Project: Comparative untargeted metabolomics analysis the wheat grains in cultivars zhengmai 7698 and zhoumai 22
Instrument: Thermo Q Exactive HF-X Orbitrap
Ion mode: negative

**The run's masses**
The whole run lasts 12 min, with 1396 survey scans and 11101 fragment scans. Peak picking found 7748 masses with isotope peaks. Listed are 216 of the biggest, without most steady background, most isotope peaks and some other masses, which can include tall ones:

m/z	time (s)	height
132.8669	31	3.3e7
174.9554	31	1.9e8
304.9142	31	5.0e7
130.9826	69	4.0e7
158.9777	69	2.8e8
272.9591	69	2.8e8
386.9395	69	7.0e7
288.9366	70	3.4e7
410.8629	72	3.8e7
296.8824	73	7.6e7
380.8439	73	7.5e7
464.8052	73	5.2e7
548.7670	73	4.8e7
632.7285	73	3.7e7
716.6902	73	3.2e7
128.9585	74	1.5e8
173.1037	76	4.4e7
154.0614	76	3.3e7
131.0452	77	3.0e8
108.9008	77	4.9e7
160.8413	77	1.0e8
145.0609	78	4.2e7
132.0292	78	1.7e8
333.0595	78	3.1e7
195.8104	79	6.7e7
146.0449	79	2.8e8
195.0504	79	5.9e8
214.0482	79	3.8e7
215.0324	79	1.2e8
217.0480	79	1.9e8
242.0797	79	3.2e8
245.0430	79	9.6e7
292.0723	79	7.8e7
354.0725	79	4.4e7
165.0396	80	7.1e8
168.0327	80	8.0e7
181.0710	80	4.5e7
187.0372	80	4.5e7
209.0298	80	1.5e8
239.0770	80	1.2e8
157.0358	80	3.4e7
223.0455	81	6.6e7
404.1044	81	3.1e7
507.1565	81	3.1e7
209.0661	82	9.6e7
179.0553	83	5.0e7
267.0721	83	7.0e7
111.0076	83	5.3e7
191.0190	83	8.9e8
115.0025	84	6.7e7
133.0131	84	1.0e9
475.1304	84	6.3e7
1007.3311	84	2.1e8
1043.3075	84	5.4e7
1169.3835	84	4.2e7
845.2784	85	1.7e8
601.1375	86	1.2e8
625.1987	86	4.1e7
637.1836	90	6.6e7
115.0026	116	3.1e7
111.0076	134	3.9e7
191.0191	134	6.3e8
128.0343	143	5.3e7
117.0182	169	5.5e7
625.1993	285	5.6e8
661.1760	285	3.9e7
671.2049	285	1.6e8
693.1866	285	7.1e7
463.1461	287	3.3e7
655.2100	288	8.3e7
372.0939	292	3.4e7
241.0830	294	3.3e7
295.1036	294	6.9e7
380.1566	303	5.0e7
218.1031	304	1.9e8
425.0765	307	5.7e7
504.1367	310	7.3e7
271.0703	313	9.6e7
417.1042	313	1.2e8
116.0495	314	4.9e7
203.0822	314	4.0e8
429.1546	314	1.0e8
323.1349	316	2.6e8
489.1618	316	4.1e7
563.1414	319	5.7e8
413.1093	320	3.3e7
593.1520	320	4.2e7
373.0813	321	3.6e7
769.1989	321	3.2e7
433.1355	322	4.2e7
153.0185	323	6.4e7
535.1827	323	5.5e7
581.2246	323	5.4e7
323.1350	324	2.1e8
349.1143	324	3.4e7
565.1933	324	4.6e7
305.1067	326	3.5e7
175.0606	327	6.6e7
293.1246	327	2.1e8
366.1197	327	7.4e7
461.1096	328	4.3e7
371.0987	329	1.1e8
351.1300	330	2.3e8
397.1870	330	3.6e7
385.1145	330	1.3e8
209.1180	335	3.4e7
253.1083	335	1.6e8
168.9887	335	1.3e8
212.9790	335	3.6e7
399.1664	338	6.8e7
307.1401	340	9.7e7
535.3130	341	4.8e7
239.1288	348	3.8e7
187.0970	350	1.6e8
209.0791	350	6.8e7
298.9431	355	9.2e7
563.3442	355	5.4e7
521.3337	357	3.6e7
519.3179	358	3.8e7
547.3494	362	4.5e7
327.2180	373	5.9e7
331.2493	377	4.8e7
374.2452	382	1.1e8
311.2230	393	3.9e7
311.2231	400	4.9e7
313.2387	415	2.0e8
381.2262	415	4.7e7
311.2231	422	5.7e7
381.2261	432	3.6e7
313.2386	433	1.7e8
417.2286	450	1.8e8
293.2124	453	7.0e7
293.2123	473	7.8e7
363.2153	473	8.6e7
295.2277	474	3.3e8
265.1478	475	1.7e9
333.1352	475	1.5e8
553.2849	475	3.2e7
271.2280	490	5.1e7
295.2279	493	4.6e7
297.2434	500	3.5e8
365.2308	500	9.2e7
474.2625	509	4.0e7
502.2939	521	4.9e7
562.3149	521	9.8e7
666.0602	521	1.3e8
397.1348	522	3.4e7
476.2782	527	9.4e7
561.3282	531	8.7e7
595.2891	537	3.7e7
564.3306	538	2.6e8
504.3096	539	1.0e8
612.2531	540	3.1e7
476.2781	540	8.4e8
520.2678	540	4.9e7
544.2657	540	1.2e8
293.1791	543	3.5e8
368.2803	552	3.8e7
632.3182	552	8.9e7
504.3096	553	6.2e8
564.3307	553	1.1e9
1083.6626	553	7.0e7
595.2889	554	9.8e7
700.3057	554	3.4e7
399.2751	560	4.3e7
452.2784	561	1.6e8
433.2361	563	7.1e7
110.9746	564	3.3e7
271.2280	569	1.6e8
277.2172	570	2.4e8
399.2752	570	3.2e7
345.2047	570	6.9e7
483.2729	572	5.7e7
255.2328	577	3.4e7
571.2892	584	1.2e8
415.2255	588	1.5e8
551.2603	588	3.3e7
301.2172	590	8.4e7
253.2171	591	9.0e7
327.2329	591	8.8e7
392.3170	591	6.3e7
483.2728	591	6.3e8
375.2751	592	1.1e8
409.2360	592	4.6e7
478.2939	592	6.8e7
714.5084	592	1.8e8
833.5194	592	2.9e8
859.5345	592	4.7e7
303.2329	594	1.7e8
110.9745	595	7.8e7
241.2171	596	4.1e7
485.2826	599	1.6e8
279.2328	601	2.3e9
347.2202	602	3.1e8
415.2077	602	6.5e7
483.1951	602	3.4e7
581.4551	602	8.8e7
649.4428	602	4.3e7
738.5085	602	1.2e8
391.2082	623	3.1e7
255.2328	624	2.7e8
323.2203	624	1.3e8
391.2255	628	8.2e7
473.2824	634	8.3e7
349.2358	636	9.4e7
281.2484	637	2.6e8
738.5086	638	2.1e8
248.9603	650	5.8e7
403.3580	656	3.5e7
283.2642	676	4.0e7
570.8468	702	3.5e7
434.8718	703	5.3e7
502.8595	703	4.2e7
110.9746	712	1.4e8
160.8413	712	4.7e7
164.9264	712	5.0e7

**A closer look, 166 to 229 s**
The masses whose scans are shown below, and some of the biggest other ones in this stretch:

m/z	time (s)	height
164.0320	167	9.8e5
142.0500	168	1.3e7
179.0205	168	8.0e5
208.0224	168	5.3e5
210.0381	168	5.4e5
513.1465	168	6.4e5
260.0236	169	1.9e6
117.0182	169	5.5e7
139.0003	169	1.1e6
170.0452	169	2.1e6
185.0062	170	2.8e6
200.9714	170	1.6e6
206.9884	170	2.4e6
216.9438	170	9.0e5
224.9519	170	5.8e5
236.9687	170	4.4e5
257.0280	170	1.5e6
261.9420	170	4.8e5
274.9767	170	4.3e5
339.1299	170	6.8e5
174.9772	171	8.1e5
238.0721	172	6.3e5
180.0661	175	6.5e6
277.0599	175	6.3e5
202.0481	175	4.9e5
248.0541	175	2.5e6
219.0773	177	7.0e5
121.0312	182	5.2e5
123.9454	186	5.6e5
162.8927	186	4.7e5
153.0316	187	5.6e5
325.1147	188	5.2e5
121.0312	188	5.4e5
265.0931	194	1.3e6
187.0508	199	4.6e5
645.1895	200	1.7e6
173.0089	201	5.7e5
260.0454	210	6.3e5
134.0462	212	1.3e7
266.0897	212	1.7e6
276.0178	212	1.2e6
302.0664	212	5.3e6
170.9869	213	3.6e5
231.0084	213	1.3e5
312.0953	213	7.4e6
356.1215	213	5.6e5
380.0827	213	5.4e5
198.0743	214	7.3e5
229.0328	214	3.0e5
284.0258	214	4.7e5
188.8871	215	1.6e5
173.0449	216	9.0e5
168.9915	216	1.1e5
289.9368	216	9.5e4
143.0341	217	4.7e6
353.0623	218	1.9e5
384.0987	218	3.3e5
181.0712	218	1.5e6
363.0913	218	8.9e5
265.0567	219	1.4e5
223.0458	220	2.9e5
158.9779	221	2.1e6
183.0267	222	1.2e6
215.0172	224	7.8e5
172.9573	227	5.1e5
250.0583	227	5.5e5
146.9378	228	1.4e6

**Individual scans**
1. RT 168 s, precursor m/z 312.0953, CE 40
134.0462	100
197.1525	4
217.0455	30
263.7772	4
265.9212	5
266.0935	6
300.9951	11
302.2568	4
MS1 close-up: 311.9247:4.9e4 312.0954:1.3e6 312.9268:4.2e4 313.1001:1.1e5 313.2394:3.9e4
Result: Ion formula C11H14N5O6-; adduct and structure open.
Peak formulas, by exact mass: 217.0455: C7H9N2O6- (C4H5N3 lost); 134.0462: C5H4N5-

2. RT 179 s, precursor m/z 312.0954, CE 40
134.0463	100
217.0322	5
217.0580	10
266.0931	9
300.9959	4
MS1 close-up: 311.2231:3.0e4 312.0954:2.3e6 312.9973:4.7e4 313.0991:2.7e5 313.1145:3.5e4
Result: Ion formula C11H14N5O6-; adduct and structure open.
Peak formulas, by exact mass: 217.0580: C8H11NO6-•; 134.0463: C5H4N5-

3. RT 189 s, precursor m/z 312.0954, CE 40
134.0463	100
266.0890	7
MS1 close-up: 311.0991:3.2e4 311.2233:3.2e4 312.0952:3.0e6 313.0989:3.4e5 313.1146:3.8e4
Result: Ion formula C11H14N5O6-; adduct and structure open.
Peak formulas, by exact mass: 134.0463: C5H4N5-

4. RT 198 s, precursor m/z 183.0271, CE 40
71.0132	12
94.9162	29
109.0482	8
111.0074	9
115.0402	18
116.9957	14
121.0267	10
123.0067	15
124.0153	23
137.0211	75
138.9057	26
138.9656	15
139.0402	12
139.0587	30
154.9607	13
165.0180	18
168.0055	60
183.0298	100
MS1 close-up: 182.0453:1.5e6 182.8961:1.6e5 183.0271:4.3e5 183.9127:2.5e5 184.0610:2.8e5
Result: Best ion formula, uncertain: C8H7O5-. The spectrum may be mixed.

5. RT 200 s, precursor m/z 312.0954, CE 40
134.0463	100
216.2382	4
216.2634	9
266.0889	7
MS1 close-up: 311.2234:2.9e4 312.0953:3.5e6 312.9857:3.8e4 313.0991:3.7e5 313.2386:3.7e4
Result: Ion formula C11H14N5O6-; adduct and structure open.
Peak formulas, by exact mass: 134.0463: C5H4N5-

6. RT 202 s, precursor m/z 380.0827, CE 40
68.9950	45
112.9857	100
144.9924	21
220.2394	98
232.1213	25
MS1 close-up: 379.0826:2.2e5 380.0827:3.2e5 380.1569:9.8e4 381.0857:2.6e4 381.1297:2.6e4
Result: This mass peaks at the same time as that of scan 1, and together they fit one molecule, C10H13N5O4, as [M+HCOO]- there and [M+HCOO+HCOONa]- here. From this scan alone: Ion formula C12H13F3N5O6-; adduct and structure open. This ion alone may not settle the call.
Peak formulas, by exact mass: 144.9924: C5H2FO4-; 112.9857: C2F3O2-; 68.9950: CF3-

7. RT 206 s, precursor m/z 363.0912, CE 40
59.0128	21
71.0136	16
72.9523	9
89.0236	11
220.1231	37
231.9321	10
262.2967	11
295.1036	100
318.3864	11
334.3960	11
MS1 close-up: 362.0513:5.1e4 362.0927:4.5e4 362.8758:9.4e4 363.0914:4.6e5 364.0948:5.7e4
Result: Ion formula C12H20NaO11-; adduct and structure open. This ion alone may not settle the call.

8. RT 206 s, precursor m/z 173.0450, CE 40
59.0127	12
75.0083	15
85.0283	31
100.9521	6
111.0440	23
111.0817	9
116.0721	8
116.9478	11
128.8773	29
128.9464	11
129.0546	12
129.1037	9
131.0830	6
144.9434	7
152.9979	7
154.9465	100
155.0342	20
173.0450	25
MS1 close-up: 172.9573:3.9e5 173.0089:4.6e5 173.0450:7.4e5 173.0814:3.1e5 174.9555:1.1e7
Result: Best ion formula, uncertain: C7H9O5-. The spectrum may be mixed.

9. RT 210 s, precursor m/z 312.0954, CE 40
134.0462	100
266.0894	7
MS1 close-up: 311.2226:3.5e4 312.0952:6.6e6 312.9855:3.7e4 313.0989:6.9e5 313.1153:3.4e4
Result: Best ion formula, uncertain: C11H14N5O6-.
Peak formulas, by exact mass: 134.0462: C5H4N5-

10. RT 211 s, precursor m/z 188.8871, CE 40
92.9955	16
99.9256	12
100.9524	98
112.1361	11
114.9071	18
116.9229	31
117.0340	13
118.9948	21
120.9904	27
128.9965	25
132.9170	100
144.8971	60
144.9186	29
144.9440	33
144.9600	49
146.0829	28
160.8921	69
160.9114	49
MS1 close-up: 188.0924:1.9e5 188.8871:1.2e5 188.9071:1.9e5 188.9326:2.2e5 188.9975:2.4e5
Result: Likely inorganic or metal-containing ion. The spectrum may be mixed.

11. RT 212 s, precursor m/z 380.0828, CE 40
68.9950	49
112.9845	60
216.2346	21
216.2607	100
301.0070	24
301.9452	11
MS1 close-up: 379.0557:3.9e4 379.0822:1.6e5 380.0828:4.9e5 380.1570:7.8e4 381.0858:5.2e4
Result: This mass peaks at the same time as that of scan 1, and together they fit one molecule, C10H13N5O4, as [M+HCOO]- there and [M+HCOO+HCOONa]- here. So this ion is probably C12H15N5NaO8-.

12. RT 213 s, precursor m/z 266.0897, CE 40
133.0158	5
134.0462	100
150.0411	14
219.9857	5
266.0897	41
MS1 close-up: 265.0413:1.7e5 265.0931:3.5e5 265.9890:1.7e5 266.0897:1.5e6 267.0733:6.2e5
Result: This mass peaks at the same time as that of scan 1, and the two masses fit one molecule, C10H13N5O4, as [M+HCOO]- there and [M-H]- here. Likely Adenosine, Nc1ncnc2c1ncn2C1OC(CO)C(O)C1O or a close isomer (C10H13N5O4, [M-H]-). Class: Purine nucleosides.
Peak formulas, by exact mass: 266.0897: C10H12N5O4- precursor; 150.0411: C5H4N5O-; 134.0462: C5H4N5-
Ranked candidates for C10H13N5O4 [M-H]-: Adenosine, Nc1ncnc2c1ncn2C1OC(CO)C(O)C1O: 0.25; Nc1nncc2c1ncn2C1OC(CO)C(O)C1O: 0.03; other: 0.72

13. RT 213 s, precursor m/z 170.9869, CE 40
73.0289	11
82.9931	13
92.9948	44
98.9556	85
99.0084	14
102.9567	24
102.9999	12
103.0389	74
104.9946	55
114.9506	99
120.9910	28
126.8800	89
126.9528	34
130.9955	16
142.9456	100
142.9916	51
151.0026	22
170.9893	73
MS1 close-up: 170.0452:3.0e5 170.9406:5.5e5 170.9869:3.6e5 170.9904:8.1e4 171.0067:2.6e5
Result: Neutral losses: CO to 142.9916. The spectrum may be mixed.

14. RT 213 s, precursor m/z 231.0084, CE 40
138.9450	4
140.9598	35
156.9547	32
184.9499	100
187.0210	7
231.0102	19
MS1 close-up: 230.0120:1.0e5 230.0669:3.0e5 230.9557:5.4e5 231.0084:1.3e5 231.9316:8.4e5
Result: Likely inorganic or metal-containing ion. The spectrum may be mixed.

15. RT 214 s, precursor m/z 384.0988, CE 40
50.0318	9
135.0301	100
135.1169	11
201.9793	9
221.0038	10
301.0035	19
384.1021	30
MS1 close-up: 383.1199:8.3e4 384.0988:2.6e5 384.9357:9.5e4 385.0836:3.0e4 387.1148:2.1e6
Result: Best ion formula, uncertain: C14H18N5O6S-.
Peak formulas, by exact mass: 135.1169: C10H15-; 135.0301: C5H3N4O-
Ranked candidates for C14H19N5O6S [M-H]-: NC(CCSCC1OC(n2cnc3c(O)ncnc32)C(O)C1O)C(=O)O: 0.43; other: 0.57

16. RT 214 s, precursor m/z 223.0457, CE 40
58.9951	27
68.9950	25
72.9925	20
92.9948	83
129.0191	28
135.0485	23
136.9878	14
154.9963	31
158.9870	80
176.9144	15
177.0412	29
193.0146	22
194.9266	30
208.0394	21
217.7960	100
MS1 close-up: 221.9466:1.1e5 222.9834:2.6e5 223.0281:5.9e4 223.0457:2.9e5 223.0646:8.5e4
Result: Best ion formula, uncertain: C7H11O8-. This ion alone may not settle the call. Some main peaks are unassigned, so the spectrum may be mixed. The spectrum may be mixed.

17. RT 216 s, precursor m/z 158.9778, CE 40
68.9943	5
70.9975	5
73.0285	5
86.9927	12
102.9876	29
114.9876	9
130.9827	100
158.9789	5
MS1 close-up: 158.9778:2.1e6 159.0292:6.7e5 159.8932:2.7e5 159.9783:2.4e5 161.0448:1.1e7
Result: Likely magnesium adduct ion: MgC3H3O6-.

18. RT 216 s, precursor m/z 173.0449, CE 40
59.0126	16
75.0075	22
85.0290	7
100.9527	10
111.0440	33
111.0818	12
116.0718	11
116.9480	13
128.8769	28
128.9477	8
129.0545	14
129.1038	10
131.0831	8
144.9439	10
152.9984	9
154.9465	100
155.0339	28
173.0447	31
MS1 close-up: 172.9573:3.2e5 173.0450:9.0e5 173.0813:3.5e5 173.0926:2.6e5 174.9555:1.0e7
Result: Best ion formula, uncertain: C7H9O5-. The spectrum may be mixed.

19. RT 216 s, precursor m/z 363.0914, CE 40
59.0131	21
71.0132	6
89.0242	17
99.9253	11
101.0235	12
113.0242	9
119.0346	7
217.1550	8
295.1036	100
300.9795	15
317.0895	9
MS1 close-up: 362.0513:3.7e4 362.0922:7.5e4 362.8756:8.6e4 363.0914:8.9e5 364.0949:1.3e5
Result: Best ion formula, uncertain: C12H20NaO11-. This ion alone may not settle the call.

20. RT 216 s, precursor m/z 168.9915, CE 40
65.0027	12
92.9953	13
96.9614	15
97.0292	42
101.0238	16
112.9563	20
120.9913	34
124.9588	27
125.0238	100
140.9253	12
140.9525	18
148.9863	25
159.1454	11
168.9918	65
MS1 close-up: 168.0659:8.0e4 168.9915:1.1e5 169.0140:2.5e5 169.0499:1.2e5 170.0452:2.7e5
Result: No annotation. The spectrum may be mixed.

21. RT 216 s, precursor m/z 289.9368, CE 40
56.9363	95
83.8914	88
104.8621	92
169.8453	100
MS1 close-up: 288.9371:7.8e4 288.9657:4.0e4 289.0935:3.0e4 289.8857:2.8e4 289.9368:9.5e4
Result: Likely inorganic or metal-containing ion.

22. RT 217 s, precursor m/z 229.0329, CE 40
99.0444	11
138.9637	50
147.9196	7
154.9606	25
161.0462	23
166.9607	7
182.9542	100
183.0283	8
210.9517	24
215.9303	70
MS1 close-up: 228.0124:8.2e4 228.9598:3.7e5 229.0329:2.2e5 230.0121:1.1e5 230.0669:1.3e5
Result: Likely inorganic or metal-containing ion. The spectrum may be mixed.

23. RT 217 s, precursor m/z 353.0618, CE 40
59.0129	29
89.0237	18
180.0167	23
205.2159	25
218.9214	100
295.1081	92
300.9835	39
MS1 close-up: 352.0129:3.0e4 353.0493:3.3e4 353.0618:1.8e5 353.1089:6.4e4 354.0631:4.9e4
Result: Unassigned.

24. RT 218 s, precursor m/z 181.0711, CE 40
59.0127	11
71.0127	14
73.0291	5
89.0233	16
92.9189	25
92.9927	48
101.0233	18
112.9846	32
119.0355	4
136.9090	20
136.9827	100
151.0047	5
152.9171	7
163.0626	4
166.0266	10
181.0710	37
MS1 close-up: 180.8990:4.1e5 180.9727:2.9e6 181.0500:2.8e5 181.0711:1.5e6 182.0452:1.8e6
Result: Ion formula C6H13O6-; adduct and structure open. A better scan would help confirm this. Some main peaks are unassigned, so the spectrum may be mixed. The spectrum may be mixed.

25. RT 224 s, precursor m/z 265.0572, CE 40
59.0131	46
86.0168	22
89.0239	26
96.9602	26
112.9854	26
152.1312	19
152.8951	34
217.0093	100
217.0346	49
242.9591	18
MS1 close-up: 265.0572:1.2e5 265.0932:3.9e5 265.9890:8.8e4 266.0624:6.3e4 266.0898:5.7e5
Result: No confident match or formula. The spectrum may be mixed.

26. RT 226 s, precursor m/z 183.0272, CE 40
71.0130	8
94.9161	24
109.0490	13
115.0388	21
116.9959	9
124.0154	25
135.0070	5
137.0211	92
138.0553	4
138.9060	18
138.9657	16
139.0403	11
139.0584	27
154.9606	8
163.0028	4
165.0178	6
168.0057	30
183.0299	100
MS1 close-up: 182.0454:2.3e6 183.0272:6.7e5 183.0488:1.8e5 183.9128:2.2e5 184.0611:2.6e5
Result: Neutral losses: CH2O2 to 137.0211. The spectrum may be mixed.

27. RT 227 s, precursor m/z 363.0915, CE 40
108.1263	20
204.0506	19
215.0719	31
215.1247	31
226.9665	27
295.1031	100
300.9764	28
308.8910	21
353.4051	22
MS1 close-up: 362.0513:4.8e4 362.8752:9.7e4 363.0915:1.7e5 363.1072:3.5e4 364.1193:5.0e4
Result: Best ion formula, uncertain: C12H20NaO11-. This ion alone may not settle the call.

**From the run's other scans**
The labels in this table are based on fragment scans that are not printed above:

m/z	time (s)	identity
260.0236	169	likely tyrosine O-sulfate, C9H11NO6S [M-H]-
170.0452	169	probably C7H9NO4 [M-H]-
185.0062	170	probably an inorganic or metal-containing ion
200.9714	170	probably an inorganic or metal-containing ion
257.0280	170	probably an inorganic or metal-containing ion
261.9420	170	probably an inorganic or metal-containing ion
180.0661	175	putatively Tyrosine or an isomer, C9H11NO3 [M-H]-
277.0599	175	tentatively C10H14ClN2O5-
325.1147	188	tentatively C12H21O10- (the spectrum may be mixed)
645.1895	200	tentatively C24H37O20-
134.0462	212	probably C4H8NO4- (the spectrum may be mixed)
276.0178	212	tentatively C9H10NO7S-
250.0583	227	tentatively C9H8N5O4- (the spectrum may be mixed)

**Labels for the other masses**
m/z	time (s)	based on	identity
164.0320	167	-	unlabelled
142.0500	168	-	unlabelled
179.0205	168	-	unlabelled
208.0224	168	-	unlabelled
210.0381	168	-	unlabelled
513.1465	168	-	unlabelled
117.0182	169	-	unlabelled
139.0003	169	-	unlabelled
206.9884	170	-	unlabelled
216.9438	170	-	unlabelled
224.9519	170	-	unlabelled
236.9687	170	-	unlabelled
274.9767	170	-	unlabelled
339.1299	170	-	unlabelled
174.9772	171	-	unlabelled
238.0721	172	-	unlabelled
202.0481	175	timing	probably [M+Na-2H]- of the molecule that gives 180.0661 (putatively Tyrosine or an isomer)
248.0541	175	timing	probably [M-H+HCOONa]- of the molecule that gives 180.0661 (putatively Tyrosine or an isomer)
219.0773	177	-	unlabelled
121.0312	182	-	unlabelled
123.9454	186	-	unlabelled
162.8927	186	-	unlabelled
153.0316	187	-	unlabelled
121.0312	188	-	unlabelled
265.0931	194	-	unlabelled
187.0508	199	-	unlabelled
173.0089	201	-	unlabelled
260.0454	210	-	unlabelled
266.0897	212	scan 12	likely Adenosine or an isomer, C10H13N5O4 [M-H]-
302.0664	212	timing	probably [M+Cl]- of the molecule that gives 266.0897 (likely Adenosine or an isomer)
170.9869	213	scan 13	unlabelled
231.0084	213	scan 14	probably an inorganic or metal-containing ion
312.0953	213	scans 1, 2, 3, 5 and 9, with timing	probably [M+HCOO]- of the molecule that gives 266.0897 (likely Adenosine or an isomer)
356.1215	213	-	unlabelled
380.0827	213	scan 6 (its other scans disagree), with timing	probably [M+CF3COO]- of the molecule that gives 266.0897 (likely Adenosine or an isomer)
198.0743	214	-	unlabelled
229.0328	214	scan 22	probably an inorganic or metal-containing ion
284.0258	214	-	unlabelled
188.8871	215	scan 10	probably an inorganic or metal-containing ion
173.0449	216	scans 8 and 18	tentatively C7H9O5- (the spectrum may be mixed)
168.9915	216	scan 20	unlabelled
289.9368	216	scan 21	probably an inorganic or metal-containing ion
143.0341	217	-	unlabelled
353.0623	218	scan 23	unlabelled
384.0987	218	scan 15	tentatively C14H18N5O6S-
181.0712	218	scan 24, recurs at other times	probably C6H13O6- (the spectrum may be mixed) (perhaps background, or a peak's tail)
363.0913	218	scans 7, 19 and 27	probably C12H20NaO11-
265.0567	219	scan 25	unlabelled
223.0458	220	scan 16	tentatively C7H11O8- (the spectrum may be mixed)
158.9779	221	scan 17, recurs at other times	probably a magnesium adduct ion (perhaps background, or a peak's tail)
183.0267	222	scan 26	unlabelled
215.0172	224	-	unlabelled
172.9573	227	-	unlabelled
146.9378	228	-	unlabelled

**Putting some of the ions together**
- At 175 s, 3 masses probably come from one molecule, putatively Tyrosine or an isomer (C9H11NO3): 180.0661 [M-H]-, 202.0481 [M+Na-2H]- and 248.0541 [M-H+HCOONa]-.
- At 212 s, 4 masses probably come from one molecule, likely Adenosine or an isomer (C10H13N5O4): 266.0897 [M-H]-, 312.0953 [M+HCOO]-, 302.0664 [M+Cl]- and 380.0827 [M+CF3COO]-.